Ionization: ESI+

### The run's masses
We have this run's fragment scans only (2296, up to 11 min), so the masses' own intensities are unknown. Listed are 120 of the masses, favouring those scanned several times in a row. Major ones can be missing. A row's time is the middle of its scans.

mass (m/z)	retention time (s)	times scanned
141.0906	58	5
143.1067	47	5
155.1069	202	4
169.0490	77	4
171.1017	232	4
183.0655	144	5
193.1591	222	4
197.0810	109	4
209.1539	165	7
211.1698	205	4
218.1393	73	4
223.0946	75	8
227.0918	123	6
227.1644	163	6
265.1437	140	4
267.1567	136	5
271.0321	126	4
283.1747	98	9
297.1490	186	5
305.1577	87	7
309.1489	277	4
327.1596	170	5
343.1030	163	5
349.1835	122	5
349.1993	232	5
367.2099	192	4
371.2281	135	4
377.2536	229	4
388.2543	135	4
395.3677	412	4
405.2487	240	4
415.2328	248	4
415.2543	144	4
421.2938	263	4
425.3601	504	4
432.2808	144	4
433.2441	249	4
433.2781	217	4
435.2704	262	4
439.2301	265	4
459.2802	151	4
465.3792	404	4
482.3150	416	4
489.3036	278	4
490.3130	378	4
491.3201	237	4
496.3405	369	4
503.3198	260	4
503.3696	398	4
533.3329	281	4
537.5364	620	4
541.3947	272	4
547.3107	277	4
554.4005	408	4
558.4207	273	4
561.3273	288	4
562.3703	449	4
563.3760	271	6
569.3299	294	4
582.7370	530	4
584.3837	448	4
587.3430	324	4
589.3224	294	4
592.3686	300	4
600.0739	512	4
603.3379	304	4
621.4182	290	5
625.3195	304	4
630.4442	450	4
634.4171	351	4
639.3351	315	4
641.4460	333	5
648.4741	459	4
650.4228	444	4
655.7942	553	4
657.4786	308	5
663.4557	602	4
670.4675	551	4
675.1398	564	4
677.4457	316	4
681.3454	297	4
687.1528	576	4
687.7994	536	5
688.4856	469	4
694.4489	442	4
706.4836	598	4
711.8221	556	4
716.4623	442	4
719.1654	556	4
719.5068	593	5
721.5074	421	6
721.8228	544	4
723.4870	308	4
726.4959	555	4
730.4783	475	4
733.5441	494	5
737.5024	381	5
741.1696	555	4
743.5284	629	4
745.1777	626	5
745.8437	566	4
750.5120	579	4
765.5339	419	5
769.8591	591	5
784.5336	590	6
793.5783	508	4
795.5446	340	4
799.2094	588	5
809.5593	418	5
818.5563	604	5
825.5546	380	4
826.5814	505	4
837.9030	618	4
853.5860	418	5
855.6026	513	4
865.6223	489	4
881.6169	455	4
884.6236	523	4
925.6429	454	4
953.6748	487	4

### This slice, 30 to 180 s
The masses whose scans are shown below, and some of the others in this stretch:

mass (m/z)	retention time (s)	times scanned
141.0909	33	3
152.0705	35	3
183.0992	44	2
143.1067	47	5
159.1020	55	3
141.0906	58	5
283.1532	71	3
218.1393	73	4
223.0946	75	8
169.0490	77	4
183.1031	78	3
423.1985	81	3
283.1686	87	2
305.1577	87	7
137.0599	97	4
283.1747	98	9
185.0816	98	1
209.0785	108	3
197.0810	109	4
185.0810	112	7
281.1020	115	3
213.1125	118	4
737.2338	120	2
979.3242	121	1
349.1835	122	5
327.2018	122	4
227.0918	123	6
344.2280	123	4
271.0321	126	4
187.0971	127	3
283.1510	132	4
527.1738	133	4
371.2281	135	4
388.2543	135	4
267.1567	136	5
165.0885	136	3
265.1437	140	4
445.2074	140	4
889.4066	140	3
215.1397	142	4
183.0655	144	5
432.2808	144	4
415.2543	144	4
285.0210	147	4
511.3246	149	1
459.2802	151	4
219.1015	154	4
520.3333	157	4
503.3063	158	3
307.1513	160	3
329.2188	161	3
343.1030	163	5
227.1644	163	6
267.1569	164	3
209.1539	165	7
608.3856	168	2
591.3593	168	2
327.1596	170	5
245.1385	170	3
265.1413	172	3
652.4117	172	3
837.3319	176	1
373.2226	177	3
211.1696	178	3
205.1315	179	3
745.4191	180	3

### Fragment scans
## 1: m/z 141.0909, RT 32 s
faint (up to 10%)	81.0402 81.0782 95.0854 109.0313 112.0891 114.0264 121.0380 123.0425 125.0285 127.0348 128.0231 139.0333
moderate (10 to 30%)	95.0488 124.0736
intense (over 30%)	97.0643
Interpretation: Composition C8H13O2+; not identified further.
Assigned peaks: m/z 97.0643 C6H9O+ loss of C2H4O; m/z 95.0854 C7H11+ loss of CH2O2; m/z 95.0488 C6H7O+ loss of C2H6O

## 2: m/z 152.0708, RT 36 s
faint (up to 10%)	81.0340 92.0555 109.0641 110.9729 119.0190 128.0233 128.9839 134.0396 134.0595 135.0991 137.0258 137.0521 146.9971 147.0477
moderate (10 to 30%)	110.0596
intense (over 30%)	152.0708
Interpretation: Ion C8H10NO2+, likely [M+H]+ of C8H9NO2; structure open.
Chance of each structure for C8H9NO2 [M+H]+: Acetaminophen, CC(=O)Nc1ccc(O)cc1, p=43%; N-[(E)-2-(furan-3-yl)ethenyl]acetamide, CC(=O)NC=Cc1ccoc1, p=8%; 3-Acetamidophenol, CC(=O)Nc1cccc(O)c1, p=4%; other, p=45%
Assigned peaks: m/z 152.0708 precursor; m/z 134.0595 C8H8NO+ loss of H2O; m/z 110.0596 C6H8NO+ loss of C2H2O; m/z 109.0641 C7H9O+ loss of HNCO; m/z 81.0340 C5H5O+ loss of C3H5NO

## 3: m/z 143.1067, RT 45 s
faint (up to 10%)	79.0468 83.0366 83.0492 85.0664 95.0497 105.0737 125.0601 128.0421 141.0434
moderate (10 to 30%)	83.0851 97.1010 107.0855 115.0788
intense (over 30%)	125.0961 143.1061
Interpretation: Ion C8H15O2+, likely [M+H]+ of C8H14O2; structure open.
Chance of each structure for C8H14O2 [M+H]+: CCCC1CCCC(=O)O1, p=27%; gamma-Octanolactone, CCCCC1CCC(=O)O1, p=9%; ethyl 3-hexenoate, CCC=CCC(=O)OCC, p=4%; other, p=60%
Assigned peaks: m/z 143.1061 precursor; m/z 125.0961 C8H13O+ loss of H2O; m/z 107.0855 C8H11+ loss of 2 H2O; m/z 97.1010 C7H13+ loss of CH2O2; m/z 95.0497 C6H7O+; m/z 83.0851 C6H11+ loss of C2H4O2; m/z 83.0492 C5H7O+ loss of C3H8O

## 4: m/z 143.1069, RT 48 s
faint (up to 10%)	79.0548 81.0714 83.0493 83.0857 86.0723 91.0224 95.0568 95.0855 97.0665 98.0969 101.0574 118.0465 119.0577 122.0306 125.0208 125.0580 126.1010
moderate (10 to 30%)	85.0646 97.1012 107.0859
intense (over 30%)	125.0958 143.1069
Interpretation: Ion C8H15O2+, likely [M+H]+ of C8H14O2; structure open.
Assigned peaks: m/z 143.1069 precursor; m/z 125.0958 C8H13O+ loss of H2O; m/z 107.0859 C8H11+ loss of 2 H2O; m/z 97.1012 C7H13+ loss of CH2O2; m/z 85.0646 C5H9O+ loss of C3H6O; m/z 83.0857 C6H11+ loss of C2H4O2

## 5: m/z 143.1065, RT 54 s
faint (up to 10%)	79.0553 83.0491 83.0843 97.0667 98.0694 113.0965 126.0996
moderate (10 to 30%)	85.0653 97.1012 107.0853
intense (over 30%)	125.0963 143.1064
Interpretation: Ion C8H15O2+, likely [M+H]+ of C8H14O2; structure open.
Assigned peaks: m/z 143.1064 precursor; m/z 125.0963 C8H13O+ loss of H2O; m/z 107.0853 C8H11+ loss of 2 H2O; m/z 97.1012 C7H13+ loss of CH2O2; m/z 85.0653 C5H9O+ loss of C3H6O

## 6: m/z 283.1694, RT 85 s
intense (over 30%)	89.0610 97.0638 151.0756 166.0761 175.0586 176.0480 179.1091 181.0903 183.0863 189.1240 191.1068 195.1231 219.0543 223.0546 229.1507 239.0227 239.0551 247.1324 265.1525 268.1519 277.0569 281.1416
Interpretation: Tentative composition C19H23O2+. Another ion of the same compound would help confirm this.

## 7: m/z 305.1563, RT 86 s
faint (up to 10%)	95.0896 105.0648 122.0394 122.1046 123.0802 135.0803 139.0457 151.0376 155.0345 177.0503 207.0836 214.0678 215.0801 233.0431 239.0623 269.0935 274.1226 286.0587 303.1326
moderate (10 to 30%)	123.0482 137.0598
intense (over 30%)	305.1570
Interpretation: Tentative composition C12H26NaO7+. Another ion of the same compound would help confirm this.

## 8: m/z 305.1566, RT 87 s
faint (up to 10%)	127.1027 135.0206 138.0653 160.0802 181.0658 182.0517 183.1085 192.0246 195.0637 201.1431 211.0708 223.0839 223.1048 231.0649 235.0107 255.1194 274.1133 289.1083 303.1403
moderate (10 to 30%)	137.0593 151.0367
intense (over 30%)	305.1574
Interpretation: Composition C12H26NaO7+; not identified further. Another ion of the same compound would help confirm this.

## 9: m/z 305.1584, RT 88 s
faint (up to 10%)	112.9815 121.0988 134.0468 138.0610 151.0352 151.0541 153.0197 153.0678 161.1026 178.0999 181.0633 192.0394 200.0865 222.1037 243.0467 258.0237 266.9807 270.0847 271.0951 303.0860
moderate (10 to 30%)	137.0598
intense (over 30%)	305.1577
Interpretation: Tentative composition C12H26NaO7+. Another ion of the same compound would help confirm this.

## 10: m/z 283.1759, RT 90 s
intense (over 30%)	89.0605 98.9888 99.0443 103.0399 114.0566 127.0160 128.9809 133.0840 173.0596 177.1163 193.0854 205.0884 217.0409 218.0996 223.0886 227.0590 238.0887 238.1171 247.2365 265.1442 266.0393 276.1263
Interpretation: Composition C12H27O7+; not identified further. This scan alone may not settle the call.

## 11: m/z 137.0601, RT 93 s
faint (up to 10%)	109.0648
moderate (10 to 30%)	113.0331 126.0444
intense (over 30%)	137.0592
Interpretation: Tentative composition C8H9O2+.

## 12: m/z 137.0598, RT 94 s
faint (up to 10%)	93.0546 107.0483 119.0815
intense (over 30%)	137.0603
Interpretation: Ion C8H9O2+, likely [M+H]+ of C8H8O2; structure open.

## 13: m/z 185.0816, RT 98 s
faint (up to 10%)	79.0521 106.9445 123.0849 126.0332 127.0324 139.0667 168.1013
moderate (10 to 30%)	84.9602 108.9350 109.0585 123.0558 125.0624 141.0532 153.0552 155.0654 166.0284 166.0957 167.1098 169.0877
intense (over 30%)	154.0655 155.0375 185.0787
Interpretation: Neutral losses: CH4O to 153.0552.

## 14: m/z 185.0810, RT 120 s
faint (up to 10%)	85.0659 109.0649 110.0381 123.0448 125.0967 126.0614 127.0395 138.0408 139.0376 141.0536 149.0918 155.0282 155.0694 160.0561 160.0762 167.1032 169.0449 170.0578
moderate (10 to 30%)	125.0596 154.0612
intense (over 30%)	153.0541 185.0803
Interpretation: Level 2: 3,4,5-Trimethoxyphenol | C9H12O4 | [M+H]+ | COc1cc(O)cc(OC)c1OC. (Benzenoids / Phenols).
Assigned peaks: m/z 185.0803 precursor; m/z 155.0694 C8H11O3+ loss of CH2O; m/z 154.0612 C8H10O3+•; m/z 153.0541 C8H9O3+ loss of CH4O; m/z 127.0395 C6H7O3+ loss of C3H6O; m/z 125.0596 C7H9O2+ loss of C2H4O2

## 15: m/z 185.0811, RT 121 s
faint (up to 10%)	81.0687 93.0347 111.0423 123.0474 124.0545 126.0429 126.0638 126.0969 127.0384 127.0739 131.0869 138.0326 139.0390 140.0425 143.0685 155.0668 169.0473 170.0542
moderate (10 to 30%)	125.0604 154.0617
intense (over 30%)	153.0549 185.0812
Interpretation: Putatively 3,4,5-Trimethoxyphenol (C9H12O4, [M+H]+): COc1cc(O)cc(OC)c1OC. Class: Phenols.
Assigned peaks: m/z 185.0812 precursor; m/z 154.0617 C8H10O3+•; m/z 153.0549 C8H9O3+ loss of CH4O; m/z 139.0390 C7H7O3+ loss of C2H6O; m/z 127.0384 C6H7O3+ loss of C3H6O; m/z 125.0604 C7H9O2+ loss of C2H4O2

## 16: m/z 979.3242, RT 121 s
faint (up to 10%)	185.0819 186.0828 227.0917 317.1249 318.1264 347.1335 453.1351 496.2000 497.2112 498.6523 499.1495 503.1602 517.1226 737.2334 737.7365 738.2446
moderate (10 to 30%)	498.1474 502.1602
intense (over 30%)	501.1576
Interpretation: Composition C40H60NaO26+; not identified further.

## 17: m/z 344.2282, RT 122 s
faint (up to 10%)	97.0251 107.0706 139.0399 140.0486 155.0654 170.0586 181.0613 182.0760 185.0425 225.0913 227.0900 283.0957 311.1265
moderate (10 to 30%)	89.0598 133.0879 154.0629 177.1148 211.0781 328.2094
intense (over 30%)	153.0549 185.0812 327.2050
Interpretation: Composition C14H34NO8+; not identified further. Likely class: Organooxygen compounds.
Assigned peaks: m/z 185.0812 C9H13O4+; m/z 177.1148 C11H15NO+•; m/z 154.0629 C8H10O3+•; m/z 153.0549 C8H9O3+; m/z 107.0706 C4H11O3+; m/z 89.0598 C4H9O2+

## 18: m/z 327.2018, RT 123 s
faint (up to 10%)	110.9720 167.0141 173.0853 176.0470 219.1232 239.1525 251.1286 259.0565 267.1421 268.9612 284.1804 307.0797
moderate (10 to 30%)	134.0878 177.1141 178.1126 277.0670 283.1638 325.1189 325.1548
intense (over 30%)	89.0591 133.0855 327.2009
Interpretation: [M+H]+ of C14H30O8, probably heptaethylene glycol, OCCOCCOCCOCCOCCOCCOCCO. Likely class: Organooxygen compounds.
Chance of each structure for C14H30O8 [M+H]+: heptaethylene glycol, OCCOCCOCCOCCOCCOCCOCCO, p=87%; other, p=13%
Assigned peaks: m/z 327.2009 precursor; m/z 267.1421 C11H23O7+ loss of C3H8O; m/z 133.0855 C6H13O3+ from *CCOCCOCCO; m/z 89.0591 C4H9O2+ from *CCOCCO

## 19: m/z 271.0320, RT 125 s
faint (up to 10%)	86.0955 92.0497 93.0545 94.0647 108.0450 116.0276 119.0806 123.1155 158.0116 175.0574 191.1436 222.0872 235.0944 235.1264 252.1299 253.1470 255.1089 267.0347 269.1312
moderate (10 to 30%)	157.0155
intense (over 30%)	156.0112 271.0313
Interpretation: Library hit: sulfamethizole; C9H10N4O2S2; [M+H]+; c1cc(N)ccc1S(=O)(=O)Nc1nnc(C)s1. Class: Benzenoids > Benzene and substituted derivatives.
Assigned peaks: m/z 271.0313 precursor; m/z 156.0112 C6H6NO2S+ from *S(=O)(=O)c1ccc(N)cc1; m/z 116.0276 C3H6N3S+; m/z 108.0450 C6H6NO+; m/z 92.0497 C6H6N+ from *c1ccc(N)cc1

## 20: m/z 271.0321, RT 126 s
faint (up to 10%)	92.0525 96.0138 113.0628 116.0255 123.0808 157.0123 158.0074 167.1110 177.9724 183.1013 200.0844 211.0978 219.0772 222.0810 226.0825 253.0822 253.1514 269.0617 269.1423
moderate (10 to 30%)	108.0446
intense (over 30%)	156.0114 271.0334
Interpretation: [M+H]+, C9H10N4O2S2, Cc1nnc(NS(=O)(=O)c2ccc(N)cc2)s1, sulfamethizole [level 2]. Compound class: Benzenoids / Benzene and substituted derivatives.
Assigned peaks: m/z 271.0334 precursor; m/z 156.0114 C6H6NO2S+ from *S(=O)(=O)c1ccc(N)cc1; m/z 108.0446 C6H6NO+

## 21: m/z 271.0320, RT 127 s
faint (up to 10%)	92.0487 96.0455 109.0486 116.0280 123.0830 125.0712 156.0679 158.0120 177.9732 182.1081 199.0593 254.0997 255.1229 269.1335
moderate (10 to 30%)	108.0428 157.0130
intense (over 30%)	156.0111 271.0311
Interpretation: Putatively sulfamethizole (C9H10N4O2S2, [M+H]+): Cc1nnc(NS(=O)(=O)c2ccc(N)cc2)s1. Compound class: Benzenoids / Benzene and substituted derivatives.
Assigned peaks: m/z 271.0311 precursor; m/z 156.0111 C6H6NO2S+ from *S(=O)(=O)c1ccc(N)cc1; m/z 116.0280 C3H6N3S+; m/z 108.0428 C4H4N4+•; m/z 92.0487 C6H6N+ from *c1ccc(N)cc1

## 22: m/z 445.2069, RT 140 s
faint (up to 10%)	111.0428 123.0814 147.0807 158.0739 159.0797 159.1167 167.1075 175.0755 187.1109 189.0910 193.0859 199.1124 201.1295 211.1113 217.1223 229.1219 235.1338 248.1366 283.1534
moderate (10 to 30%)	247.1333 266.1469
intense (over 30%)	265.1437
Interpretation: Level 2: C21H32O10 | [M+H]+ | CC(C=CC1(O)C2(C)COC1(C)CC(OC1OC(CO)C(O)C(O)C1O)C2)=CC(=O)O No standard was run, so an isomer is possible. Compound class: Lipids and lipid-like molecules > Prenol lipids.
Assigned peaks: m/z 265.1437 C15H21O4+; m/z 247.1333 C15H19O3+; m/z 229.1219 C15H17O2+; m/z 217.1223 C14H17O2+; m/z 211.1113 C15H15O+; m/z 193.0859 C11H13O3+; m/z 187.1109 C13H15O+

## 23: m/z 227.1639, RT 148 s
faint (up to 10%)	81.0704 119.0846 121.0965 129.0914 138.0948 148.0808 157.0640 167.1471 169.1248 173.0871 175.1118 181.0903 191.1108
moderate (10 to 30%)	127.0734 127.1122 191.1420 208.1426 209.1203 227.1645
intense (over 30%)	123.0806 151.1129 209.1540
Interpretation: Composition C13H23O3+; not identified further.
Assigned peaks: m/z 227.1645 precursor; m/z 209.1540 C13H21O2+ loss of H2O; m/z 191.1420 C13H19O+ loss of 2 H2O; m/z 175.1118 C12H15O+; m/z 129.0914 C7H13O2+ loss of C6H10O; m/z 127.1122 C8H15O+; m/z 123.0806 C8H11O+; m/z 119.0846 C9H11+; m/z 81.0704 C6H9+

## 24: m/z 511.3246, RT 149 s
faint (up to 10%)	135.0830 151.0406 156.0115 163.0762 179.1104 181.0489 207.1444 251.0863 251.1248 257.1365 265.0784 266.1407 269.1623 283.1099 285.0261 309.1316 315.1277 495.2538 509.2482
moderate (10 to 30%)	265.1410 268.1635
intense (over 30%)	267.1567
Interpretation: Composition C26H48NaO8+; not identified further.
Assigned peaks: m/z 267.1567 C13H24NaO4+; m/z 265.1410 C13H22NaO4+; m/z 181.0489 C9H9O4+

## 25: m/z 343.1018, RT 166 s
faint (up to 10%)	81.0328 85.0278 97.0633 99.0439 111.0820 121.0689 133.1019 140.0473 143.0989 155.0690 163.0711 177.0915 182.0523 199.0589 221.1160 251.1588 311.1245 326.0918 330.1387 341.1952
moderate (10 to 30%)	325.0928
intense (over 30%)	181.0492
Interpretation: Composition C15H19O9+; not identified further.
Assigned peaks: m/z 199.0589 C9H11O5+; m/z 181.0492 C9H9O4+; m/z 177.0915 C11H13O2+; m/z 155.0690 C8H11O3+; m/z 99.0439 C5H7O2+

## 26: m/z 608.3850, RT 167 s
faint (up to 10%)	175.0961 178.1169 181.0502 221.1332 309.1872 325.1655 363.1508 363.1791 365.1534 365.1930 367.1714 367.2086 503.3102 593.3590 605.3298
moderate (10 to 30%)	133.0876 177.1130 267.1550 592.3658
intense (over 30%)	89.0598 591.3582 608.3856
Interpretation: Composition C26H58NO14+; not identified further. Likely class: Organooxygen compounds.
Assigned peaks: m/z 608.3856 precursor; m/z 591.3582 C26H55O14+ loss of NH3; m/z 363.1508 C12H27O12+; m/z 325.1655 C17H25O6+; m/z 175.0961 C8H15O4+; m/z 89.0598 C4H9O2+

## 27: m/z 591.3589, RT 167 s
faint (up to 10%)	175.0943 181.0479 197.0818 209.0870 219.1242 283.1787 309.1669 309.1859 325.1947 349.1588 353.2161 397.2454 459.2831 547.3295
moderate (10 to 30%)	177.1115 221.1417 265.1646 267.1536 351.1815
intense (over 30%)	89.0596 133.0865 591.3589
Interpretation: [M+H]+ of C26H54O14, probably HO-PEG13-OH, OCCOCCOCCOCCOCCOCCOCCOCCOCCOCCOCCOCCOCCO. Likely class: Organooxygen compounds.
Chance of each structure for C26H54O14 [M+H]+: HO-PEG13-OH, OCCOCCOCCOCCOCCOCCOCCOCCOCCOCCOCCOCCOCCO, p=83%; other, p=17%
Assigned peaks: m/z 591.3589 precursor; m/z 547.3295 C24H51O13+ loss of C2H4O; m/z 353.2161 C16H33O8+ from *CCOCCOCCOCCOCCOCCOCCOCCO; m/z 325.1947 C25H25+; m/z 265.1646 C12H25O6+ from *CCOCCOCCOCCOCCOCCO; m/z 177.1115 C8H17O4+ from *CCOCCOCCOCCO; m/z 133.0865 C6H13O3+ from *CCOCCOCCO; m/z 89.0596 C4H9O2+ from *CCOCCO

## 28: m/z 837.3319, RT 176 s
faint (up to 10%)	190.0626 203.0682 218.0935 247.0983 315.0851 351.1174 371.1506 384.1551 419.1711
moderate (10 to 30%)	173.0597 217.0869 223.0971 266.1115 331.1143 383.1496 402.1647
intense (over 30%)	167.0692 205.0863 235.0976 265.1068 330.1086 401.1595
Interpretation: Composition C44H53O16+; not identified further.
Assigned peaks: m/z 419.1711 C22H27O8+; m/z 401.1595 C22H25O7+; m/z 383.1496 C22H23O6+; m/z 351.1174 C28H15+; m/z 330.1086 C18H18O6+•; m/z 315.0851 C17H15O6+; m/z 265.1068 C14H17O5+; m/z 223.0971 C12H15O4+; m/z 205.0863 C12H13O3+; m/z 173.0597 C11H9O2+; m/z 167.0692 C9H11O3+

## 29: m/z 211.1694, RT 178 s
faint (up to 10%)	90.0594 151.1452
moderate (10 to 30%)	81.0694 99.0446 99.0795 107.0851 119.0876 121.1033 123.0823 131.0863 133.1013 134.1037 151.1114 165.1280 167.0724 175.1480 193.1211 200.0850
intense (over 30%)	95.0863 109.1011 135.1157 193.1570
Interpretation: Composition C13H23O2+; not identified further. Possibly formed in the source.
Assigned peaks: m/z 175.1480 C13H19+ loss of 2 H2O; m/z 165.1280 C11H17O+ loss of C2H6O; m/z 151.1114 C10H15O+ loss of C3H8O; m/z 135.1157 C10H15+ loss of C3H8O2; m/z 133.1013 C10H13+; m/z 131.0863 C10H11+; m/z 109.1011 C8H13+; m/z 107.0851 C8H11+; m/z 99.0795 C6H11O+; m/z 99.0446 C5H7O2+; m/z 95.0863 C7H11+; m/z 81.0694 C6H9+

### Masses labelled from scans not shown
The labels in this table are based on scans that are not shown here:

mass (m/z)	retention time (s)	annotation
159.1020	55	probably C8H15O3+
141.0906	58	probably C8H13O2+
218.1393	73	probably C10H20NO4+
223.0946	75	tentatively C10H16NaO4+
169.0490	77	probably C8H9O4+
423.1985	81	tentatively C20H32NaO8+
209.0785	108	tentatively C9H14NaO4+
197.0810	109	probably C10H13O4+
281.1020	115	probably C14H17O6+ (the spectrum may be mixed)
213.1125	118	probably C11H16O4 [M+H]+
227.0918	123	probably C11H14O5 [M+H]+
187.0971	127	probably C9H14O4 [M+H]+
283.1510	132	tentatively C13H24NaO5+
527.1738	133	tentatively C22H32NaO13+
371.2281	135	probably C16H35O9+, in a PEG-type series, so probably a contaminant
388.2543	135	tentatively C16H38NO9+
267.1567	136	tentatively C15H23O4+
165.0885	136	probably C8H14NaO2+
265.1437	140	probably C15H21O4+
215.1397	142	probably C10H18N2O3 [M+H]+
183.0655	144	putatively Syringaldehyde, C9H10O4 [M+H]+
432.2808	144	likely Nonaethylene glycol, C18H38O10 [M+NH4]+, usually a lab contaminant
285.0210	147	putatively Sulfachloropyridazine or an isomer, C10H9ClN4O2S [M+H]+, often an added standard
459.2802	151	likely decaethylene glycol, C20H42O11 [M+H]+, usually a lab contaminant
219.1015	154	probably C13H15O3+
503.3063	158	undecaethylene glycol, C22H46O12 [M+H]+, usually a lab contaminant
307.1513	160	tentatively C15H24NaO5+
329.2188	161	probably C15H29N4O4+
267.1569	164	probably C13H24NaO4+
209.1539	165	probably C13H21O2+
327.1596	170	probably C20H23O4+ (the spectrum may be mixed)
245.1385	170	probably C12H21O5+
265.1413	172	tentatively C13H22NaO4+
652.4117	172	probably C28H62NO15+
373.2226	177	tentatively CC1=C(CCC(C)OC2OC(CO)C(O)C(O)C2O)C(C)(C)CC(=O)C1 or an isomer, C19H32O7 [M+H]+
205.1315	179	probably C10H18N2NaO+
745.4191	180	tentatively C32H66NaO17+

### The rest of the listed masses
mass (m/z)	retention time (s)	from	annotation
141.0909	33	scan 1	C8H13O2+
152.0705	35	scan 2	probably C8H9NO2 [M+H]+
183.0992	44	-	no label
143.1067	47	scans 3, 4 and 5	probably C8H14O2 [M+H]+
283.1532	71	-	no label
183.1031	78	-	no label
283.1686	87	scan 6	tentatively C19H23O2+
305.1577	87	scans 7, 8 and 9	tentatively C12H26NaO7+
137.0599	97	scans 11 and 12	probably C8H8O2 [M+H]+
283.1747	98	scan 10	probably C12H27O7+
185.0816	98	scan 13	no label
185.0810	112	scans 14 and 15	putatively 3,4,5-Trimethoxyphenol, C9H12O4 [M+H]+
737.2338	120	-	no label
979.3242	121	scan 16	C40H60NaO26+
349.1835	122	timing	probably [M+Na]+ of the molecule that gives 327.2018 (likely heptaethylene glycol), usually a lab contaminant
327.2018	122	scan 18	likely heptaethylene glycol, C14H30O8 [M+H]+, usually a lab contaminant
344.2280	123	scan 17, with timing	probably [M+NH4]+ of the molecule that gives 327.2018 (likely heptaethylene glycol), usually a lab contaminant
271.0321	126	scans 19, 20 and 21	putatively sulfamethizole, C9H10N4O2S2 [M+H]+, often an added standard
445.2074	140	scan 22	putatively CC(C=CC1(O)C2(C)COC1(C)CC(OC1OC(CO)C(O)C(O)C1O)C2)=CC(=O)O or an isomer, C21H32O10 [M+H]+
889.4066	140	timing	probably [2M+H]+ of the molecule that gives 445.2074 (C21H32O10)
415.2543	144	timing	probably [M+H]+ of the molecule that gives 432.2808 (likely Nonaethylene glycol), usually a lab contaminant
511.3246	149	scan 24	C26H48NaO8+
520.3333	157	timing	probably [M+NH4]+ of the molecule that gives 503.3063 (undecaethylene glycol), usually a lab contaminant
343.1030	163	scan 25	C15H19O9+
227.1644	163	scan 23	C13H23O3+
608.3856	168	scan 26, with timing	probably [M+NH4]+ of the molecule that gives 591.3593 (likely HO-PEG13-OH), usually a lab contaminant
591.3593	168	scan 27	likely HO-PEG13-OH, C26H54O14 [M+H]+, usually a lab contaminant
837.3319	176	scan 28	C44H53O16+
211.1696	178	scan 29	C13H23O2+

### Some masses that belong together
- At 122 s, 3 masses probably come from one molecule, likely heptaethylene glycol (C14H30O8), usually a lab contaminant: 327.2018 [M+H]+, 349.1835 [M+Na]+ and 344.2280 [M+NH4]+.
- At 140 s, 2 masses probably come from one molecule, putatively CC(C=CC1(O)C2(C)COC1(C)CC(OC1OC(CO)C(O)C(O)C1O)C2)=CC(=O)O or an isomer (C21H32O10): 445.2074 [M+H]+ and 889.4066 [2M+H]+.
- At 144 s, 2 masses probably come from one molecule, likely Nonaethylene glycol (C18H38O10), usually a lab contaminant: 432.2808 [M+NH4]+ and 415.2543 [M+H]+.
- At 158 s, 2 masses probably come from one molecule, undecaethylene glycol (C22H46O12), usually a lab contaminant: 503.3063 [M+H]+ and 520.3333 [M+NH4]+.
- At 168 s, 2 masses probably come from one molecule, likely HO-PEG13-OH (C26H54O14), usually a lab contaminant: 591.3593 [M+H]+ and 608.3856 [M+NH4]+.